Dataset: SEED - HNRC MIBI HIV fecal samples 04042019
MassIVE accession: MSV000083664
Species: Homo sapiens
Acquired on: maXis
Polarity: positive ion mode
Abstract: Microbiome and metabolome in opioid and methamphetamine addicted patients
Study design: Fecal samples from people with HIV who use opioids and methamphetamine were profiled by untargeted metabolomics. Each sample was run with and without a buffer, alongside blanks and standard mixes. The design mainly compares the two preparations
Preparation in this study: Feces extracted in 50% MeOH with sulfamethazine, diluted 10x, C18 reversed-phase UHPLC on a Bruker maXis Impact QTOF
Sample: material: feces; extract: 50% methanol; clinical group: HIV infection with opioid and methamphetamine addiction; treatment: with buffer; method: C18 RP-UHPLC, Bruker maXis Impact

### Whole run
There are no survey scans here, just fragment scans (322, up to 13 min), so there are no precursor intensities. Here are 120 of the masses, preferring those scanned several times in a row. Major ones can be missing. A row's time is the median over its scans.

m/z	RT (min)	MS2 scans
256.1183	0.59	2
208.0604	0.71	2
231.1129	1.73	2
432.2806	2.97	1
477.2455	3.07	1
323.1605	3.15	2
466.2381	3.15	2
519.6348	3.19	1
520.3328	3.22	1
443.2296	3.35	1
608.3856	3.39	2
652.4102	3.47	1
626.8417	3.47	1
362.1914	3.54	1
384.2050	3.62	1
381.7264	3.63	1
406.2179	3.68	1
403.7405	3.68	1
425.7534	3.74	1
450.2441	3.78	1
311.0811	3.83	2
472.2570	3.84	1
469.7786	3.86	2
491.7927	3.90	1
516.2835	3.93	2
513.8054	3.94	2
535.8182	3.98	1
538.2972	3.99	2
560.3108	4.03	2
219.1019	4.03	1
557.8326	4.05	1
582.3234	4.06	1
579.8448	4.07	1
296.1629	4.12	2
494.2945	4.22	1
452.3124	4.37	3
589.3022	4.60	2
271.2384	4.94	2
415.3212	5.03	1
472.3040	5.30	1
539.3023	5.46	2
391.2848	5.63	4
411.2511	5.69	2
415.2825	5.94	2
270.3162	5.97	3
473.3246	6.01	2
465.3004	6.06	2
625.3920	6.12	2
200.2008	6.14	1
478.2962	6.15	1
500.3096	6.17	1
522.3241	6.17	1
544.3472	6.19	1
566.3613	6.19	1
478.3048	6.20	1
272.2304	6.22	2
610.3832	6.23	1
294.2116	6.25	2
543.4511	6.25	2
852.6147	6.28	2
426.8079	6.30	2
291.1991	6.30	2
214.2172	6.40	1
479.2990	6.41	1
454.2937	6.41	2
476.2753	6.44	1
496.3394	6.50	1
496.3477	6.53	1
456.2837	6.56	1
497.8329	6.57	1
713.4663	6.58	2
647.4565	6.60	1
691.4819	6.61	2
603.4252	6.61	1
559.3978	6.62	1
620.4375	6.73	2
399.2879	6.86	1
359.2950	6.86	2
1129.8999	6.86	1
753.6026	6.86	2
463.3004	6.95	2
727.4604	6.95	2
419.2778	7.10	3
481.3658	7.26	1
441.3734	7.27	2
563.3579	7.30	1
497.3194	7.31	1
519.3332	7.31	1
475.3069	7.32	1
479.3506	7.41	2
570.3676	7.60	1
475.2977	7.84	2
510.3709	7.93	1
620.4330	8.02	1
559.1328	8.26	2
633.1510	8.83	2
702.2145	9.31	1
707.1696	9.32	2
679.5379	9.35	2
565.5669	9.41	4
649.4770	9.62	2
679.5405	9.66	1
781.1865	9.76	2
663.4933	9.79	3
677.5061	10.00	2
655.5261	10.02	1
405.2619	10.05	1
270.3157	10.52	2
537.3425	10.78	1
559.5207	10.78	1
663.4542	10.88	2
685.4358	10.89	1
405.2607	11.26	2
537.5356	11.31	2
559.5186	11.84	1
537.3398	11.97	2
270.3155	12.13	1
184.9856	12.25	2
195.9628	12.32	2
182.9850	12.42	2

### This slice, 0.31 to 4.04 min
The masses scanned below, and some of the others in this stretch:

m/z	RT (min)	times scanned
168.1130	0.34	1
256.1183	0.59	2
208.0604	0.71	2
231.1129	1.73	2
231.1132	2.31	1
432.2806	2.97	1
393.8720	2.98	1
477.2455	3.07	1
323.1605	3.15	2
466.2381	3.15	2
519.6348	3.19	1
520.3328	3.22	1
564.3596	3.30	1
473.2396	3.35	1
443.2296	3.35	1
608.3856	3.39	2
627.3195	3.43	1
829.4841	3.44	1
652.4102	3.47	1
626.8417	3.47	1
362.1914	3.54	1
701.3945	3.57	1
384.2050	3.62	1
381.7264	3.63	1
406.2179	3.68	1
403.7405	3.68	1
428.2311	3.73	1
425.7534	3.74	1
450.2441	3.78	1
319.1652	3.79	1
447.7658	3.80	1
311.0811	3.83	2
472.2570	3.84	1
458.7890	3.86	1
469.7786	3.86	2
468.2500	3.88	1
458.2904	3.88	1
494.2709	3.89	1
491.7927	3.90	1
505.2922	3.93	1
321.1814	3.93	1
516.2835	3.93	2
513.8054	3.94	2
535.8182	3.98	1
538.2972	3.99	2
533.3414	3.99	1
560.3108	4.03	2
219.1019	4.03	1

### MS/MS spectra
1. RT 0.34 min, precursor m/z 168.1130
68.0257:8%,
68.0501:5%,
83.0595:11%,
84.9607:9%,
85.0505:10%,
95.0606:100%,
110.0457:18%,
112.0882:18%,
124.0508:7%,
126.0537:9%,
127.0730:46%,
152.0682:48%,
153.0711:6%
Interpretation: C8H14N3O+; most likely C8H13N3O as [M+H]+. No structure assigned. Confidence 0.95.
Peak assignments:
  m/z 124.0508 C5H6N3O+
  m/z 95.0606 C5H7N2+
  m/z 83.0595 C4H7N2+
  m/z 68.0501 C4H6N+

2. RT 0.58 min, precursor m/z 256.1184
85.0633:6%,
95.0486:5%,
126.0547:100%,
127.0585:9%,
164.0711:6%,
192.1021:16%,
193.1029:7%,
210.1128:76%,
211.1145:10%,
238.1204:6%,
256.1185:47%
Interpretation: C12H18NO5+; most likely C12H17NO5 as [M+H]+. No structure assigned. Confidence 0.87. Class: Carboxylic acids and derivatives.
Peak assignments:
  m/z 256.1185 C12H18NO5+ (precursor)
  m/z 210.1128 C11H16NO3+
  m/z 192.1021 C11H14NO2+
  m/z 164.0711 C9H10NO2+
  m/z 126.0547 C6H8NO2+
  m/z 95.0486 C6H7O+

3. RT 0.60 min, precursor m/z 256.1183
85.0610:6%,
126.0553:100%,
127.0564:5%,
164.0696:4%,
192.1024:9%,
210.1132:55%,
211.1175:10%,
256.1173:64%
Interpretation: Ion formula probably C12H18NO5+. Confidence 0.69.
Peak assignments:
  m/z 256.1173 C12H18NO5+ (precursor)
  m/z 210.1132 C11H16NO3+
  m/z 192.1024 C11H14NO2+
  m/z 126.0553 C6H8NO2+

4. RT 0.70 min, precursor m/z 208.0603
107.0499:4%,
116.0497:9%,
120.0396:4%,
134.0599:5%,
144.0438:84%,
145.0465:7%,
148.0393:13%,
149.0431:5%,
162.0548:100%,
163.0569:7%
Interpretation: C10H10NO4+; most likely C10H9NO4 as [M+H]+. No structure assigned. Confidence 0.99. Class: Indoles and derivatives.
Peak assignments:
  m/z 162.0548 C9H8NO2+
  m/z 148.0393 C8H6NO2+
  m/z 144.0438 C9H6NO+
  m/z 134.0599 C8H8NO+
  m/z 116.0497 C8H6N+
  m/z 107.0499 C7H7O+
Candidates for C10H9NO4 [M+H]+, with the chance of each:
  14% 2-(7-hydroxy-2-oxo-1,3-dihydroindol-3-yl)acetic acid, O=C(O)CC1C(=O)Nc2c(O)cccc21
  5% 2-(6-hydroxy-2-oxo-1,3-dihydroindol-3-yl)acetic acid, O=C(O)CC1C(=O)Nc2cc(O)ccc21
  3% 2-(5-hydroxy-2-oxo-1,3-dihydroindol-3-yl)acetic acid, O=C(O)CC1C(=O)Nc2ccc(O)cc21 (in silico)
  78% not listed

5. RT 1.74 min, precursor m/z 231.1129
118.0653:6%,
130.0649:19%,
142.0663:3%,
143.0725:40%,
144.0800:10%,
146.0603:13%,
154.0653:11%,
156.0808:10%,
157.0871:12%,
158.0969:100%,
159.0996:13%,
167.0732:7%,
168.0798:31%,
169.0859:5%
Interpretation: Putatively Tetrahydroharman-3-carboxylic acid (C13H14N2O2, [M+H]+): CC1NC(C(=O)O)Cc2c1[nH]c1ccccc21 Isomers are not excluded. Class: Alkaloids and derivatives > Harmala alkaloids.
Peak assignments:
  m/z 168.0798 C12H10N+
  m/z 158.0969 C11H12N+
  m/z 156.0808 C11H10N+
  m/z 154.0653 C11H8N+
  m/z 146.0603 C9H8NO+
  m/z 144.0800 C10H10N+
  m/z 143.0725 C10H9N+•
  m/z 130.0649 C9H8N+ indolylmethyl (quinolinium)
  m/z 118.0653 C8H8N+

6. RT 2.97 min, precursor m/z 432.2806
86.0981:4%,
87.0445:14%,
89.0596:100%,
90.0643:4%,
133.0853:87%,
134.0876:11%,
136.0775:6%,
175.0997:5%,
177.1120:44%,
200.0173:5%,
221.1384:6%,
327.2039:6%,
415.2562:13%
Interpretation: [M+NH4]+ of C18H38O10, probably Nonaethylene glycol, OCCOCCOCCOCCOCCOCCOCCOCCOCCO. Confidence 0.87. Class: Organooxygen compounds.
Peak assignments:
  m/z 221.1384 C10H21O5+
  m/z 177.1120 C8H17O4+
  m/z 133.0853 C6H13O3+
  m/z 89.0596 C4H9O2+
  m/z 87.0445 C4H7O2+
Candidates for C18H38O10 [M+NH4]+, with the chance of each:
  87% Nonaethylene glycol, OCCOCCOCCOCCOCCOCCOCCOCCOCCO
  13% not listed

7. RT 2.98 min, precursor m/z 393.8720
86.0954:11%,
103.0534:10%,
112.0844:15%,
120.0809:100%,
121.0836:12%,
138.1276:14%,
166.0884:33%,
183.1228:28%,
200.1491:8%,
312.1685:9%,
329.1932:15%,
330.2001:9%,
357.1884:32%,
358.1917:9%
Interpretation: Low-mass fragments fit 138.1276 C9H16N+, 120.0809 C8H10N+. Commonly read as 120.0809 (phenylalanine immonium), though other structures fit.

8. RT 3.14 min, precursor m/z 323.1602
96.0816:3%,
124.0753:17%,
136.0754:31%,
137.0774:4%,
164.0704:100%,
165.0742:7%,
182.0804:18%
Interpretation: Ion formula probably C16H23N2O5+. Confidence 0.51.
Peak assignments:
  m/z 182.0804 C9H12NO3+
  m/z 164.0704 C9H10NO2+
  m/z 136.0754 C8H10NO+
  m/z 124.0753 C7H10NO+

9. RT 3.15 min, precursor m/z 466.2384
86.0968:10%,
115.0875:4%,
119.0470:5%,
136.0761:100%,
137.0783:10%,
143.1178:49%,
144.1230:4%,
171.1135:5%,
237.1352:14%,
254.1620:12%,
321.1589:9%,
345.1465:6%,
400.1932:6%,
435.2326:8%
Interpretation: Low-mass fragments fit 143.1178 C7H15N2O+, 136.0761 C8H10NO+, 86.0968 C5H12N+. Commonly read as 136.0761 (tyrosine immonium), though other structures fit.

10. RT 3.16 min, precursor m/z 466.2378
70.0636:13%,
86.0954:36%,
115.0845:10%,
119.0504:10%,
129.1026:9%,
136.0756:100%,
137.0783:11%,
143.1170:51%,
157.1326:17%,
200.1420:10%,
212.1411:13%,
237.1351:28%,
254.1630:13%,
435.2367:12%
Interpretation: Low-mass fragments fit 136.0756 C8H10NO+, 129.1026 C6H13N2O+. Commonly read as 136.0756 (tyrosine immonium), though other structures fit.

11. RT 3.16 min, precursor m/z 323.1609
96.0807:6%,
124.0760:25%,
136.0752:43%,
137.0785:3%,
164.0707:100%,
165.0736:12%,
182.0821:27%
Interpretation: Ion formula probably C16H23N2O5+. Confidence 0.51.
Peak assignments:
  m/z 182.0821 C9H12NO3+
  m/z 164.0707 C9H10NO2+
  m/z 136.0752 C8H10NO+
  m/z 124.0760 C7H10NO+
  m/z 96.0807 C6H10N+

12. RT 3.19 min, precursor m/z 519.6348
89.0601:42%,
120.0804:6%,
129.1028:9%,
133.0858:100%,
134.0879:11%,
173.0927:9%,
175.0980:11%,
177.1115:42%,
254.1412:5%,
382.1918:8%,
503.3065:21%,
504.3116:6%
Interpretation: Low-mass fragments fit 133.0858 C6H13O3+, 129.1028 C6H13N2O+, 120.0804 C8H10N+, 89.0601 C4H9O2+. Commonly read as 133.0858 (polyethylene glycol unit), 89.0601 (polyethylene glycol unit), though other structures fit.

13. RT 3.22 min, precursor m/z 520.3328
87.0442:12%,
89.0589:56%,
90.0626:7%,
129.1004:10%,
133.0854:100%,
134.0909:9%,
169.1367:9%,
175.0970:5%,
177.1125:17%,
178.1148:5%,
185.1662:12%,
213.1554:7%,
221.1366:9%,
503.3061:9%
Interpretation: [M+NH4]+ of C22H46O12, probably undecaethylene glycol, OCCOCCOCCOCCOCCOCCOCCOCCOCCOCCOCCO. This scan alone may not settle the call. Confidence 0.79.
Peak assignments:
  m/z 503.3061 C22H47O12+
  m/z 177.1125 C8H17O4+
  m/z 175.0970 C8H15O4+
  m/z 133.0854 C6H13O3+
  m/z 89.0589 C4H9O2+
  m/z 87.0442 C4H7O2+
Candidates for C22H46O12 [M+NH4]+, with the chance of each:
  79% undecaethylene glycol, OCCOCCOCCOCCOCCOCCOCCOCCOCCOCCOCCO
  5% CCOC(O)COCCOCCOCCOCCOCCOCCOCCOCCOCCO
  16% not listed

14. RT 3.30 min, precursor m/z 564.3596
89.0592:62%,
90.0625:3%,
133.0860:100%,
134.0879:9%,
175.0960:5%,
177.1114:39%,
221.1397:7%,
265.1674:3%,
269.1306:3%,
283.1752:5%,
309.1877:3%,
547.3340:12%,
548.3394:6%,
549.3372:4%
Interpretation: [M+NH4]+ of C24H50O13. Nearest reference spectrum dodecaethylene glycol, OCCOCCOCCOCCOCCOCCOCCOCCOCCOCCOCCOCCO; the fit is partial, so an isomer is as likely. Compound class: Organic oxygen compounds > Organooxygen compounds.
Peak assignments:
  m/z 547.3340 C24H51O13+
  m/z 177.1114 C8H17O4+
  m/z 175.0960 C8H15O4+
  m/z 133.0860 C6H13O3+
  m/z 89.0592 C4H9O2+

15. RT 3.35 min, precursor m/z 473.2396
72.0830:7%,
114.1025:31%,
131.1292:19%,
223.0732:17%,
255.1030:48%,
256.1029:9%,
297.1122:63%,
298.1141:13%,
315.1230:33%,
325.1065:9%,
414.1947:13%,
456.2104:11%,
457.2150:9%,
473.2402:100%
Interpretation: Low-mass fragments fit 131.1292 C5H15N4+, 114.1025 C5H12N3+.

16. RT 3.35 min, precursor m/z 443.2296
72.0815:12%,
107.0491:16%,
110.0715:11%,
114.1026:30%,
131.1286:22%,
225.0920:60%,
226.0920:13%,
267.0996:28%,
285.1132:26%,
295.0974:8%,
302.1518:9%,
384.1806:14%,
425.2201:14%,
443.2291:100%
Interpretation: C23H31N4O5+; most likely C23H30N4O5 as [M+H]+. No structure assigned. Confidence 0.88.
Peak assignments:
  m/z 443.2291 C23H31N4O5+ (precursor)
  m/z 425.2201 C23H29N4O4+
  m/z 384.1806 C22H26NO5+
  m/z 302.1518 C18H22O4+•
  m/z 295.0974 C18H15O4+
  m/z 285.1132 C17H17O4+
  m/z 267.0996 C15H13N3O2+•
  m/z 131.1286 C5H15N4+
  m/z 114.1026 C5H12N3+
  m/z 110.0715 C5H8N3+
  m/z 107.0491 C7H7O+
  m/z 72.0815 C4H10N+

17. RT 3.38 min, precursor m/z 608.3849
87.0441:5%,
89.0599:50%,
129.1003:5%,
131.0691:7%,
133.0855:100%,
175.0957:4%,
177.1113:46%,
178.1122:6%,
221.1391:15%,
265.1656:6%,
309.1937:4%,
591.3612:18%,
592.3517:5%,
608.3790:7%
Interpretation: [M+NH4]+ of C26H54O14, probably HO-PEG13-OH, OCCOCCOCCOCCOCCOCCOCCOCCOCCOCCOCCOCCOCCO. Confidence 0.83. Class: Organooxygen compounds.
Peak assignments:
  m/z 608.3790 C26H58NO14+ (precursor)
  m/z 592.3517 C25H54NO14+
  m/z 591.3612 C26H55O14+
  m/z 265.1656 C12H25O6+
  m/z 221.1391 C10H21O5+
  m/z 177.1113 C8H17O4+
  m/z 133.0855 C6H13O3+
  m/z 89.0599 C4H9O2+
  m/z 87.0441 C4H7O2+
Candidates for C26H54O14 [M+NH4]+, with the chance of each:
  83% HO-PEG13-OH, OCCOCCOCCOCCOCCOCCOCCOCCOCCOCCOCCOCCOCCO
  17% not listed

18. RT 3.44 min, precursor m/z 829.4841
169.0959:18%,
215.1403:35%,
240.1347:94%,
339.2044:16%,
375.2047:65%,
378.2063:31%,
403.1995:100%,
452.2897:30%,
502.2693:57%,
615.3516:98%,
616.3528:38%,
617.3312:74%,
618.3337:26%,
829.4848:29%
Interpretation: Ion formula probably C41H65N8O10+. Confidence 0.52.
Peak assignments:
  m/z 829.4848 C41H65N8O10+ (precursor)
  m/z 502.2693 C30H36N3O4+
  m/z 452.2897 C27H38N3O3+
  m/z 403.1995 C21H23N8O+
  m/z 378.2063 C24H28NO3+
  m/z 375.2047 C20H23N8+
  m/z 339.2044 C17H23N8+
  m/z 240.1347 C11H18N3O3+
  m/z 169.0959 C6H11N5O+•

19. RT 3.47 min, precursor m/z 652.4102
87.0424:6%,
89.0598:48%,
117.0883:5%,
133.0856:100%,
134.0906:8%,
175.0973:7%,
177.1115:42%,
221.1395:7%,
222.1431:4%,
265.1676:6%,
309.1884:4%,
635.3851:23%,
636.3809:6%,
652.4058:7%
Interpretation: Level 3: C28H58O15 | [M+NH4]+ | HO-PEG14-OH or isomer | OCCOCCOCCOCCOCCOCCOCCOCCOCCOCCOCCOCCOCCOCCO.
Peak assignments:
  m/z 652.4058 C28H62NO15+ (precursor)
  m/z 635.3851 C28H59O15+
  m/z 177.1115 C8H17O4+
  m/z 175.0973 C8H15O4+
  m/z 133.0856 C6H13O3+
  m/z 89.0598 C4H9O2+

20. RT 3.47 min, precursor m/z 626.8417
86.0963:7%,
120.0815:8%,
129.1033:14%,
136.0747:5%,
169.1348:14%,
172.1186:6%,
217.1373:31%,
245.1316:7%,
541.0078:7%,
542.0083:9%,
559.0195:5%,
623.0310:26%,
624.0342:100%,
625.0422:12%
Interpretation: Low-mass fragments fit 172.1186 C6H14N5O+, 120.0815 C8H10N+, 86.0963 C5H12N+.

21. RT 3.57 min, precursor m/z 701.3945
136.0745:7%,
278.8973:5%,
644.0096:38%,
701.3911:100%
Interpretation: Ion formula probably C30H62NaO16+. This ion alone may not settle the call.

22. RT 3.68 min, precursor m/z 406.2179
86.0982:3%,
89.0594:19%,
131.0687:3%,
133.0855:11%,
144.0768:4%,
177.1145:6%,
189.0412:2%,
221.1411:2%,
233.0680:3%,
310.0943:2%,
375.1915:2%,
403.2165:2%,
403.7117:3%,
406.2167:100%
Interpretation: Low-mass fragments fit 144.0768 C5H10N3O2+, 89.0594 C4H9O2+. Commonly read as 89.0594 (polyethylene glycol unit), though other structures fit.

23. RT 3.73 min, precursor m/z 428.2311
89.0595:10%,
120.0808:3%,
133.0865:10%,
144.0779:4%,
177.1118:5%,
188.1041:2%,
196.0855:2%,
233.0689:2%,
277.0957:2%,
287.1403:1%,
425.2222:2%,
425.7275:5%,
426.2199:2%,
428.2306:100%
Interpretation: Low-mass fragments fit 133.0865 C6H13O3+, 120.0808 C8H10N+, 89.0595 C4H9O2+. Commonly read as 133.0865 (polyethylene glycol unit), 120.0808 (phenylalanine immonium), 89.0595 (polyethylene glycol unit), though other structures fit.

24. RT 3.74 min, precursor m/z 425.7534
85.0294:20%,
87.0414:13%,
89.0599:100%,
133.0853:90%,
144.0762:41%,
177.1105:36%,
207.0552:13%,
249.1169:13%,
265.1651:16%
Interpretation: Low-mass fragments fit 144.0762 C5H10N3O2+, 89.0599 C4H9O2+. Commonly read as 89.0599 (polyethylene glycol unit), though other structures fit.

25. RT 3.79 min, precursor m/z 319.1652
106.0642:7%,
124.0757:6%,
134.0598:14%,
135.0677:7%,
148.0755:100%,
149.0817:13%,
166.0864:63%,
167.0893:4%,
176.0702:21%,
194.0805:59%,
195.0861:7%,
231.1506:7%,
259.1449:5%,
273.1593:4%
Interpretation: C17H23N2O4+; most likely C17H22N2O4 as [M+H]+. No structure assigned. Confidence 0.88.
Peak assignments:
  m/z 273.1593 C16H21N2O2+
  m/z 259.1449 C15H19N2O2+
  m/z 194.0805 C10H12NO3+
  m/z 176.0702 C10H10NO2+
  m/z 166.0864 C9H12NO2+
  m/z 148.0755 C9H10NO+
  m/z 134.0598 C8H8NO+
  m/z 124.0757 C7H10NO+
  m/z 106.0642 C7H8N+

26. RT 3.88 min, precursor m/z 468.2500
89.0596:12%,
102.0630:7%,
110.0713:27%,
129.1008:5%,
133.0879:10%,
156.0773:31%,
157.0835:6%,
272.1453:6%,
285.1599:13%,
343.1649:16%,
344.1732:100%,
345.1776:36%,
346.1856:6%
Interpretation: Composition C26H34N3O5+; not identified further. Possibly formed in the source. Confidence 0.93.
Peak assignments:
  m/z 344.1732 C19H24N2O4+•
  m/z 343.1649 C19H23N2O4+
  m/z 285.1599 C17H21N2O2+
  m/z 156.0773 C6H10N3O2+
  m/z 110.0713 C5H8N3+

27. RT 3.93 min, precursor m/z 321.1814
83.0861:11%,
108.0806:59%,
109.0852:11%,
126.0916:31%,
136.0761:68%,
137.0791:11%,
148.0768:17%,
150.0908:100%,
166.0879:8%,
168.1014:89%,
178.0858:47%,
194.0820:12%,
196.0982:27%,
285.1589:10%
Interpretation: Ion formula probably C17H25N2O4+. This ion alone may not settle the call. Confidence 0.67.
Peak assignments:
  m/z 285.1589 C17H21N2O2+
  m/z 194.0820 C10H12NO3+
  m/z 178.0858 C10H12NO2+
  m/z 168.1014 C9H14NO2+
  m/z 150.0908 C9H12NO+
  m/z 136.0761 C8H10NO+
  m/z 126.0916 C7H12NO+
  m/z 108.0806 C7H10N+
  m/z 83.0861 C6H11+

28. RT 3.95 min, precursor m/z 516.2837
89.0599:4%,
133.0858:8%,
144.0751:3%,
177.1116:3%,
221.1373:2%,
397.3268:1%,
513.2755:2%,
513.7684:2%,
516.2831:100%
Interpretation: Low-mass fragments fit 133.0858 C6H13O3+, 89.0599 C4H9O2+. Commonly read as 133.0858 (polyethylene glycol unit), 89.0599 (polyethylene glycol unit), though other structures fit.

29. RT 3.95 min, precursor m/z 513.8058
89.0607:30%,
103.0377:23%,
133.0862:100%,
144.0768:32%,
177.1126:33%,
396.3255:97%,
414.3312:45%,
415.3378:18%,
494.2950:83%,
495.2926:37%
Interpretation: Low-mass fragments fit 144.0768 C5H10N3O2+, 133.0862 C6H13O3+. Commonly read as 133.0862 (polyethylene glycol unit), though other structures fit.

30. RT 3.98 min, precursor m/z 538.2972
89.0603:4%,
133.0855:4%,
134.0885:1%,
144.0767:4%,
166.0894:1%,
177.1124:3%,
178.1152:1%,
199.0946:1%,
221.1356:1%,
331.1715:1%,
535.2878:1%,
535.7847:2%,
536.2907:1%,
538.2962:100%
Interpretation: Low-mass fragments fit 144.0767 C5H10N3O2+, 89.0603 C4H9O2+. Commonly read as 89.0603 (polyethylene glycol unit), though other structures fit.

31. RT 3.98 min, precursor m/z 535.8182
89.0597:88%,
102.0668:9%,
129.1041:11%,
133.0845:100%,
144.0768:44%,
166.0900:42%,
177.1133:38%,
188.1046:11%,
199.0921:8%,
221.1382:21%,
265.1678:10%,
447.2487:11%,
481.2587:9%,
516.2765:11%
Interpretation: Low-mass fragments fit 144.0768 C5H10N3O2+, 89.0597 C4H9O2+. Commonly read as 89.0597 (polyethylene glycol unit), though other structures fit.

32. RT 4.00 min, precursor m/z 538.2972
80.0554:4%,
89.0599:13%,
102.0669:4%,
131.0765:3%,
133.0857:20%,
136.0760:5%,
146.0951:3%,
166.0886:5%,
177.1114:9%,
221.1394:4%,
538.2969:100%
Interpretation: Low-mass fragments fit 136.0760 C8H10NO+, 133.0857 C6H13O3+, 89.0599 C4H9O2+. Commonly read as 136.0760 (tyrosine immonium), 133.0857 (polyethylene glycol unit), 89.0599 (polyethylene glycol unit), though other structures fit.

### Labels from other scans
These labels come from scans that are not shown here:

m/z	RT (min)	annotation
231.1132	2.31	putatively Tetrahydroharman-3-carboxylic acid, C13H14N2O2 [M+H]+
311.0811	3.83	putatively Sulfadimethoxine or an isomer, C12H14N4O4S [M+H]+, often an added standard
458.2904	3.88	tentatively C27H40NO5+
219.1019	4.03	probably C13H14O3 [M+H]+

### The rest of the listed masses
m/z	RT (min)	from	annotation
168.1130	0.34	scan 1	probably C8H13N3O [M+H]+
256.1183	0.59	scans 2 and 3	probably C12H17NO5 [M+H]+
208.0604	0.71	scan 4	probably C10H9NO4 [M+H]+
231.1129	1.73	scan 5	putatively Tetrahydroharman-3-carboxylic acid, C13H14N2O2 [M+H]+
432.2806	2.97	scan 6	likely Nonaethylene glycol, C18H38O10 [M+NH4]+, usually a lab contaminant
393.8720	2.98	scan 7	unassigned
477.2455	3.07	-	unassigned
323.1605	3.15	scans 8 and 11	tentatively C16H23N2O5+
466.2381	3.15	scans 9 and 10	unassigned
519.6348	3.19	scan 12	unassigned
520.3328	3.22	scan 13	likely undecaethylene glycol, C22H46O12 [M+NH4]+, usually a lab contaminant
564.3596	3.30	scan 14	tentatively dodecaethylene glycol or an isomer, C24H50O13 [M+NH4]+, usually a lab contaminant
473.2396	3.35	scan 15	unassigned
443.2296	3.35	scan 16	probably C23H30N4O5 [M+H]+
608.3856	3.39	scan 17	likely HO-PEG13-OH, C26H54O14 [M+NH4]+, usually a lab contaminant
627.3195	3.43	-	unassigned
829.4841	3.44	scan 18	tentatively C41H65N8O10+
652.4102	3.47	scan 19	tentatively HO-PEG14-OH or an isomer, C28H58O15 [M+NH4]+, usually a lab contaminant
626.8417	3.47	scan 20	unassigned
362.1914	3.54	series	likely a PEG-type polymer or detergent, one of a series with steps of C2H4O
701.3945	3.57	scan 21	tentatively C30H62NaO16+
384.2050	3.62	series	likely a PEG-type polymer or detergent, one of a series with steps of C2H4O
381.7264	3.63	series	likely a PEG-type polymer or detergent, one of a series with steps of C2H4O
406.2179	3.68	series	likely a PEG-type polymer or detergent, one of a series with steps of C2H4O
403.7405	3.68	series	likely a PEG-type polymer or detergent, one of a series with steps of C2H4O
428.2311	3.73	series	likely a PEG-type polymer or detergent, one of a series with steps of C2H4O
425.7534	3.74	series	likely a PEG-type polymer or detergent, one of a series with steps of C2H4O
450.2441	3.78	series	likely a PEG-type polymer or detergent, one of a series with steps of C2H4O
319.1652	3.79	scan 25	probably C17H22N2O4 [M+H]+
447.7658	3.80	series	likely a PEG-type polymer or detergent, one of a series with steps of C2H4O
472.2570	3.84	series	likely a PEG-type polymer or detergent, one of a series with steps of C2H4O
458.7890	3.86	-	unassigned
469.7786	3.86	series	likely a PEG-type polymer or detergent, one of a series with steps of C2H4O
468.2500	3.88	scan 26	probably C26H34N3O5+
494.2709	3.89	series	likely a PEG-type polymer or detergent, one of a series with steps of C2H4O
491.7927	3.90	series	likely a PEG-type polymer or detergent, one of a series with steps of C2H4O
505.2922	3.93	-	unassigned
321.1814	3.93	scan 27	tentatively C17H25N2O4+
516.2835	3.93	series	likely a PEG-type polymer or detergent, one of a series with steps of C2H4O
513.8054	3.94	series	likely a PEG-type polymer or detergent, one of a series with steps of C2H4O
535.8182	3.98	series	likely a PEG-type polymer or detergent, one of a series with steps of C2H4O
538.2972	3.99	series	likely a PEG-type polymer or detergent, one of a series with steps of C2H4O
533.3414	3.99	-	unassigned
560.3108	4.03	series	likely a PEG-type polymer or detergent, one of a series with steps of C2H4O